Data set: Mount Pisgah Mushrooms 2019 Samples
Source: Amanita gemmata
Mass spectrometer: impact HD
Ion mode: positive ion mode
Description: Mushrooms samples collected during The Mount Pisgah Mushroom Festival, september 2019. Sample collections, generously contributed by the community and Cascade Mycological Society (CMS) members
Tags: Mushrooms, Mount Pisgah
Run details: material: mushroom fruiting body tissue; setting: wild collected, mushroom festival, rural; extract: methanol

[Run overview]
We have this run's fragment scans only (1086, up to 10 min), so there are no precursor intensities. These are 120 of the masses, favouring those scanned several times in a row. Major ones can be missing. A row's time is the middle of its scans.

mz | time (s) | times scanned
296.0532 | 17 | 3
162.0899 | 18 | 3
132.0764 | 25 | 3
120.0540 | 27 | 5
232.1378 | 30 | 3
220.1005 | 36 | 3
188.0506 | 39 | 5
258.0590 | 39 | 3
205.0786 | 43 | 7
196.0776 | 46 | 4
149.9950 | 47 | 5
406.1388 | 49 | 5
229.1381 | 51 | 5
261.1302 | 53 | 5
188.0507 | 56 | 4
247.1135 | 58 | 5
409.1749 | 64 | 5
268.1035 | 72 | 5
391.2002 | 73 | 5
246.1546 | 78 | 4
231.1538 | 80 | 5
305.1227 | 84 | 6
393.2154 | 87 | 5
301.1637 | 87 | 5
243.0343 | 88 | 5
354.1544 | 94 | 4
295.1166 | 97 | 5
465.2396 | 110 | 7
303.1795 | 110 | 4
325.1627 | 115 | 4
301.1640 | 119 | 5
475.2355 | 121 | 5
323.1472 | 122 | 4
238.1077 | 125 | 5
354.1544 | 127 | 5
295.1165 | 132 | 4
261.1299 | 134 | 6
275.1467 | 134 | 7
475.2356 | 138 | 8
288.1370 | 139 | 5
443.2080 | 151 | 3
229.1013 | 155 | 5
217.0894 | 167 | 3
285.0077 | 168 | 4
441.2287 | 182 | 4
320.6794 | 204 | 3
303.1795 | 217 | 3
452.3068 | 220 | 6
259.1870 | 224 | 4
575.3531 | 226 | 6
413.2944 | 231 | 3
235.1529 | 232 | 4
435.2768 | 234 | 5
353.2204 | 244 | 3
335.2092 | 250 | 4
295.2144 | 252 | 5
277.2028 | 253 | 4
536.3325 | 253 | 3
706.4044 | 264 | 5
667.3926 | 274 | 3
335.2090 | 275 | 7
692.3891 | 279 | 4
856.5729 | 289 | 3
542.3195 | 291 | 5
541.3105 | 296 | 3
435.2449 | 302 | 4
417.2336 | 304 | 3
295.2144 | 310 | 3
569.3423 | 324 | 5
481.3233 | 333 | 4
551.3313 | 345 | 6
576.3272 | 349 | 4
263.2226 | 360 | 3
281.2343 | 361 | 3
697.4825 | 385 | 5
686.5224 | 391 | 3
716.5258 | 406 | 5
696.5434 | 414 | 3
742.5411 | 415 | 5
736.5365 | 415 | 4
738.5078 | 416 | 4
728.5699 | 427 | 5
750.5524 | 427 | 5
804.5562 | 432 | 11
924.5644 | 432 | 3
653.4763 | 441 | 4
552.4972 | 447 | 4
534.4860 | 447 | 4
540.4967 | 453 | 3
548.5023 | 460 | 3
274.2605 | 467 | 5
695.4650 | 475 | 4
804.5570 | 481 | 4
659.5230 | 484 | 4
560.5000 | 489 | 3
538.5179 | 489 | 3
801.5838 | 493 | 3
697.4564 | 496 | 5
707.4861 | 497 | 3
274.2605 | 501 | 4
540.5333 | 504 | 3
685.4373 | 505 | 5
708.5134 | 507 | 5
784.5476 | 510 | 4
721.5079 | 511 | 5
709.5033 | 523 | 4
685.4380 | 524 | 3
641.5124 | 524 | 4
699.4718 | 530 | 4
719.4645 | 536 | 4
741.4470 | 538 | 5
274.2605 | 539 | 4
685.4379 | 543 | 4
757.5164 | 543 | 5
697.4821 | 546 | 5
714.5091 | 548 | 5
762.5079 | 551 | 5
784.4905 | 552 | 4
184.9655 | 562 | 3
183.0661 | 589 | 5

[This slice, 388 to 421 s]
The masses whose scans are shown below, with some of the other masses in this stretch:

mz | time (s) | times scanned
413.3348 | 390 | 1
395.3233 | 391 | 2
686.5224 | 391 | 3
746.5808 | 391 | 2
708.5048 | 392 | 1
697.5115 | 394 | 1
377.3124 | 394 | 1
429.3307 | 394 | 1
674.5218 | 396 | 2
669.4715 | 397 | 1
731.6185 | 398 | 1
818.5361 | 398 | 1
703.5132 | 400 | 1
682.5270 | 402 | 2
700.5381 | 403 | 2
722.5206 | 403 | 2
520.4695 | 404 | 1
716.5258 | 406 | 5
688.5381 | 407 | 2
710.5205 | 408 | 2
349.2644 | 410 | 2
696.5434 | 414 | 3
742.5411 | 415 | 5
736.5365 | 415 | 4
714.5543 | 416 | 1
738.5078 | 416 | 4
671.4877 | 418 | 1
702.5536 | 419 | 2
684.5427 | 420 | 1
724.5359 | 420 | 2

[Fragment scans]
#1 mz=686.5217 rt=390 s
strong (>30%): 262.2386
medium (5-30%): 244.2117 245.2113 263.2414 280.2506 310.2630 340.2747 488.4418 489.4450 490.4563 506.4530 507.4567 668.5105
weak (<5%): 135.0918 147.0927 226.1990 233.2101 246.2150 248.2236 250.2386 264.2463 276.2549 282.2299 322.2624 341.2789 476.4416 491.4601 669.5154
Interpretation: Probably HexCer 32:2;O3, C38H71NO9, as [M+H]+.
Annotated peaks:
668.5105: C38H70NO8+ (loss of H2O)
340.2747: C24H36O+•
262.2386: C14H32NO3+
245.2113: C14H29O3+
233.2101: C13H29O3+

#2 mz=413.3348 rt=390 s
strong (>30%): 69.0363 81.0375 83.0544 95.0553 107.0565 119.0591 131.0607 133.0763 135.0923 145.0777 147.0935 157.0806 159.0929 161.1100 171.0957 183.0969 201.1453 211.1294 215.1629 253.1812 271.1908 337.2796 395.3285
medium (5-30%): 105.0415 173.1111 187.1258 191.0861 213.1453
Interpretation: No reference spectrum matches. Formula: undetermined. Small ions: 133.0763 C8H9N2+, 131.0607 C8H7N2+.

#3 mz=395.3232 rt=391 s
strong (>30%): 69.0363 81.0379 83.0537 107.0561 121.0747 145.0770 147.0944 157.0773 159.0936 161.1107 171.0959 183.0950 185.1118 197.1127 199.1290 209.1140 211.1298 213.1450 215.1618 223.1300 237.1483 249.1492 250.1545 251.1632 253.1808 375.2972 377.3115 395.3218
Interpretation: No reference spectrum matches. Formula: undetermined. Mass differences fit H2O to 377.3115.

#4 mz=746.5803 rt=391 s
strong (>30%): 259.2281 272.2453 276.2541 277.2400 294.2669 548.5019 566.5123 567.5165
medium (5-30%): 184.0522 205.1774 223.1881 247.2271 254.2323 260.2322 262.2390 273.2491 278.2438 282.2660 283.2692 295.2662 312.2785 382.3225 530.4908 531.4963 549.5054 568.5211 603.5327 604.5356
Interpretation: A weak lead: HexCer 35:1;O4, C41H79NO10, [M+H]+.
Annotated peaks:
603.5327: C39H71O4+
566.5123: C35H68NO4+
548.5019: C35H66NO3+
382.3225: C27H42O+•
277.2400: C18H31NO+•
276.2541: C15H34NO3+
262.2390: C14H32NO3+
259.2281: C15H31O3+
247.2271: C14H31O3+
184.0522: C12H8O2+•

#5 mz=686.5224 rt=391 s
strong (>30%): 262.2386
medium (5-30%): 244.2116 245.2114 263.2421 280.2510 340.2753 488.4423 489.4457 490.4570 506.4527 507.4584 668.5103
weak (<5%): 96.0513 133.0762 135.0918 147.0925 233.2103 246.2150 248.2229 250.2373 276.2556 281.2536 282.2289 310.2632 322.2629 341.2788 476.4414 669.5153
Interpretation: Probably HexCer 32:2;O3, C38H71NO9, as [M+H]+.
Annotated peaks:
668.5103: C38H70NO8+ (loss of H2O)
340.2753: C24H36O+•
262.2386: C14H32NO3+
245.2114: C14H29O3+

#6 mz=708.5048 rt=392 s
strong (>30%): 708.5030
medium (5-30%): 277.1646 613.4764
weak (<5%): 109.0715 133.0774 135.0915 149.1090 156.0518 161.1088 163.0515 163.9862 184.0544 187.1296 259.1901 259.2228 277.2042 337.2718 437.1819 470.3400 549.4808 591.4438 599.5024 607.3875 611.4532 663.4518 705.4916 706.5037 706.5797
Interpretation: Comes out with scan 1, and together they fit one molecule, C38H71NO9, as [M+H]+ there and [M+Na]+ here. The ion is then C38H71NNaO9+.

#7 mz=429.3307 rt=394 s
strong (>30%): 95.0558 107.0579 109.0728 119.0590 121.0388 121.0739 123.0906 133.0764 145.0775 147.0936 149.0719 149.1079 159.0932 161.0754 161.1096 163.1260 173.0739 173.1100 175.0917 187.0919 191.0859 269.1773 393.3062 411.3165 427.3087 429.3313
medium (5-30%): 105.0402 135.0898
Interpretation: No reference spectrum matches. Formula: undetermined. Small ions: 133.0764 C8H9N2+.

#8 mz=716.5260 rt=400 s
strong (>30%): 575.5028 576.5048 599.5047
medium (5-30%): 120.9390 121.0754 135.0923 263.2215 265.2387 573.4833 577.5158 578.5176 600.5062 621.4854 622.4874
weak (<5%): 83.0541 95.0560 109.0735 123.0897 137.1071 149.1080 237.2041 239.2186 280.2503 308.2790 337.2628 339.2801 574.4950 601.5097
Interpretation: Lipid: PE 34:2 (C39H74NO8P, [M+H]+).
Annotated peaks:
621.4854: C34H70O7P+ (loss of C5H5NO)
575.5028: C37H67O4+
263.2215: C14H31O4+

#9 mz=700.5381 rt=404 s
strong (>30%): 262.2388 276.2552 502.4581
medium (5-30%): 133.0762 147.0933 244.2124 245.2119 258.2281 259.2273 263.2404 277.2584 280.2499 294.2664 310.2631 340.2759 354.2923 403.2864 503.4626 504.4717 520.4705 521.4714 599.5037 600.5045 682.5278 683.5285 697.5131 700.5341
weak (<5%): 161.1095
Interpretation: Best ion formula, uncertain: C39H74NO9+.

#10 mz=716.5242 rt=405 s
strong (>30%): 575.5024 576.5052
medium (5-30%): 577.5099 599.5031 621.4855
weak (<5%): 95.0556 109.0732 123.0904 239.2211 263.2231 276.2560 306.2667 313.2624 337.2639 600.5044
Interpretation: Fragments are those of a phosphatidylethanolamine. Mass fits PE 34:2, C39H74NO8P, as [M+H]+.
Annotated peaks:
621.4855: C34H70O7P+ (loss of C5H5NO)
575.5024: C37H67O4+
263.2231: C14H31O4+

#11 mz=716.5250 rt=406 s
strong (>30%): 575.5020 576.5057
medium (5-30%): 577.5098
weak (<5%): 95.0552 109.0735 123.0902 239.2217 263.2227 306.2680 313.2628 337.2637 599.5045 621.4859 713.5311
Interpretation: [M+H]+ of PE 34:2, C39H74NO8P (rule-based lipid annotation).
Annotated peaks:
575.5020: C37H67O4+
263.2227: C14H31O4+

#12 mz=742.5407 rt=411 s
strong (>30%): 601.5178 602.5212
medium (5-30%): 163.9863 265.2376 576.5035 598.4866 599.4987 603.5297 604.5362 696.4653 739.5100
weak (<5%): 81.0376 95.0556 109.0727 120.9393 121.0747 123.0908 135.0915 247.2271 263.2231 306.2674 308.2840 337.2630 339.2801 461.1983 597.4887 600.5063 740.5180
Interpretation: Level 3: PE 36:3 | C41H76NO8P | [M+H]+.
Annotated peaks:
601.5178: C39H69O4+
263.2231: C14H31O4+

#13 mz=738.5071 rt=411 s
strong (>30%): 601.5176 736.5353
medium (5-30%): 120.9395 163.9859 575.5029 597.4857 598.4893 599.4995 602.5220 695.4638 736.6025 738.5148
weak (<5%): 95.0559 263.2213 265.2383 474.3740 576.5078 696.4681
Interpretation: Best ion formula, uncertain: C39H74NNaO8P+.

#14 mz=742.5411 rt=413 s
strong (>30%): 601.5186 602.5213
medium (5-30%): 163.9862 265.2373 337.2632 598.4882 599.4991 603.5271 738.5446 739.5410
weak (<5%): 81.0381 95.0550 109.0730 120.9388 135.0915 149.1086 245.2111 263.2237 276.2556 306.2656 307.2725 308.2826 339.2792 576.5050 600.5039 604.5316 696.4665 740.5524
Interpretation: Level 3: PE 36:3 | C41H76NO8P | [M+H]+.
Annotated peaks:
601.5186: C39H69O4+

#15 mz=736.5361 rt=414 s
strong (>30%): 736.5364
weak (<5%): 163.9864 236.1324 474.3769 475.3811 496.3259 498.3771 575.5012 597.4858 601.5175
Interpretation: A weak lead: HexCer 34:2;O3, C40H75NO9, [M+Na]+. This ion alone may not settle the call.
Annotated peaks:
736.5364: precursor
474.3769: C26H52NO6+

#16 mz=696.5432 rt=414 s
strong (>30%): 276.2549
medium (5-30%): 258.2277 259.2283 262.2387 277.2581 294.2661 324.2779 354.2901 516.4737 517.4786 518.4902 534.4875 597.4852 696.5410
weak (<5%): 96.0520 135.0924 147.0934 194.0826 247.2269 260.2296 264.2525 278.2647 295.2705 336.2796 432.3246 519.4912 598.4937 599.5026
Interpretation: Best ion formula, uncertain: C40H74NO8+. This ion alone may not settle the call.

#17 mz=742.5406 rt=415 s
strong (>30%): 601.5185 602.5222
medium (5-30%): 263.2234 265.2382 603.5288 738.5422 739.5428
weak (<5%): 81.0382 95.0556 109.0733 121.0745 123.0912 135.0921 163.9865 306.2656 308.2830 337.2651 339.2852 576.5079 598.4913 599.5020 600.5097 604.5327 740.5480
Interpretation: PE 36:3, C41H76NO8P, [M+H]+; phosphatidylethanolamine by its class-specific fragments. Only the total of carbons and double bonds is known.
Annotated peaks:
601.5185: C39H69O4+
599.5020: C39H67O4+

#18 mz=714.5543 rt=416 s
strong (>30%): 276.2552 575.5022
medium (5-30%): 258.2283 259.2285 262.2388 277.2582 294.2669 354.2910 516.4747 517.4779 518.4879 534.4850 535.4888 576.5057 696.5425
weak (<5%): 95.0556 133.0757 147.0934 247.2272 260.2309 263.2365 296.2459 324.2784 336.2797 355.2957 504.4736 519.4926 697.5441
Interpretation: Elutes with scan 15, and together they fit one molecule, C40H75NO9, as [M+Na]+ there and [M+H]+ here. That would make the ion C40H76NO9+.

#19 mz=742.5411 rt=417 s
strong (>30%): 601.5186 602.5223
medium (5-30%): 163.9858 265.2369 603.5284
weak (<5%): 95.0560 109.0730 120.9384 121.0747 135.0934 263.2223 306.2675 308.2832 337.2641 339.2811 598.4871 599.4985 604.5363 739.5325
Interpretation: phosphatidylethanolamine; PE 36:3; C41H76NO8P; [M+H]+.
Annotated peaks:
601.5186: C39H69O4+

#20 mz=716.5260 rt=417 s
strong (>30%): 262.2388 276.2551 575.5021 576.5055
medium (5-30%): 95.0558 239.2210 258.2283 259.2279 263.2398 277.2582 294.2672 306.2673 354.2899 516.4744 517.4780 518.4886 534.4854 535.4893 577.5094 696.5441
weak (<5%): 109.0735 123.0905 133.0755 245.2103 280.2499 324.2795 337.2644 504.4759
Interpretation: Level 3: PE 34:2 | C39H74NO8P | [M+H]+. Only the total of carbons and double bonds is known.
Annotated peaks:
575.5021: C37H67O4+
534.4854: C34H64NO3+
262.2388: C14H32NO3+
259.2279: C15H31O3+

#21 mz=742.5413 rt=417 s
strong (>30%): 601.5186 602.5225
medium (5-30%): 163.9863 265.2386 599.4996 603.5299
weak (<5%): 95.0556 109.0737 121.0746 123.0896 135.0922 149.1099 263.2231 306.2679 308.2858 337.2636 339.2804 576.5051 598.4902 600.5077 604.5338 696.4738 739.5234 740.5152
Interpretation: phosphatidylethanolamine; PE 36:3; C41H76NO8P; [M+H]+.
Annotated peaks:
601.5186: C39H69O4+

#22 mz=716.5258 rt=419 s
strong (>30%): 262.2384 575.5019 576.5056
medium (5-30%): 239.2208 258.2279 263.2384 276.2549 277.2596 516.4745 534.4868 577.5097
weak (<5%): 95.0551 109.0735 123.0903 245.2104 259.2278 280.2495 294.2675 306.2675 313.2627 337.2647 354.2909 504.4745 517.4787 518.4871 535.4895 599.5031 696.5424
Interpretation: Lipid: PE 34:2 (C39H74NO8P, [M+H]+). Sum composition; the individual chains are not resolved.
Annotated peaks:
575.5019: C37H67O4+
534.4868: C34H64NO3+
276.2549: C15H34NO3+
262.2384: C14H32NO3+

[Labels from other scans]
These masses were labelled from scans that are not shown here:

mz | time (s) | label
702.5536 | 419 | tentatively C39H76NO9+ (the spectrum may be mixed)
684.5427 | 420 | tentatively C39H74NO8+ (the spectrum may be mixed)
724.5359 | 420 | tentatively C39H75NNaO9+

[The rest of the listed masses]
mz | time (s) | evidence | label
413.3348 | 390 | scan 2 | not assigned
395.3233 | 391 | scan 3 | not assigned
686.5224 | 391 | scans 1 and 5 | likely HexCer 32:2;O3, C38H71NO9 [M+H]+
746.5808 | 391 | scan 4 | tentatively HexCer 35:1;O4, C41H79NO10 [M+H]+
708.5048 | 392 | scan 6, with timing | probably [M+Na]+ of the molecule that gives 686.5224 (likely HexCer 32:2;O3)
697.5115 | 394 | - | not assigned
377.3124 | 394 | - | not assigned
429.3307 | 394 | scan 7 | not assigned
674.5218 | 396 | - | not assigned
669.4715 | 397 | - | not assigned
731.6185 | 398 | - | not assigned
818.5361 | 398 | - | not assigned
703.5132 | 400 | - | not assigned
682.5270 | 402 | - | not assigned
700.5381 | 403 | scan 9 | tentatively C39H74NO9+
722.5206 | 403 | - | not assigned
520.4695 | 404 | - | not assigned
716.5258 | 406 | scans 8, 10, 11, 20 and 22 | PE 34:2, C39H74NO8P [M+H]+
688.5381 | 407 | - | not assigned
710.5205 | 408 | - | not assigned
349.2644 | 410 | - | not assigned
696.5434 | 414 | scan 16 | tentatively C40H74NO8+
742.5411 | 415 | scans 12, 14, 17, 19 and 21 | PE 36:3, C41H76NO8P [M+H]+
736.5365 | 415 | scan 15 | tentatively HexCer 34:2;O3, C40H75NO9 [M+Na]+
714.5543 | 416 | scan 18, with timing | probably [M+H]+ of the molecule that gives 736.5365 (tentatively HexCer 34:2;O3)
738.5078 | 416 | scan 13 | tentatively C39H74NNaO8P+
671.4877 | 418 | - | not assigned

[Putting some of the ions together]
- At 391 s, 2 masses probably come from one molecule, likely HexCer 32:2;O3 (C38H71NO9): 686.5224 [M+H]+ and 708.5048 [M+Na]+.
- At 415 s, 2 masses probably come from one molecule, tentatively HexCer 34:2;O3 (C40H75NO9): 736.5365 [M+Na]+ and 714.5543 [M+H]+.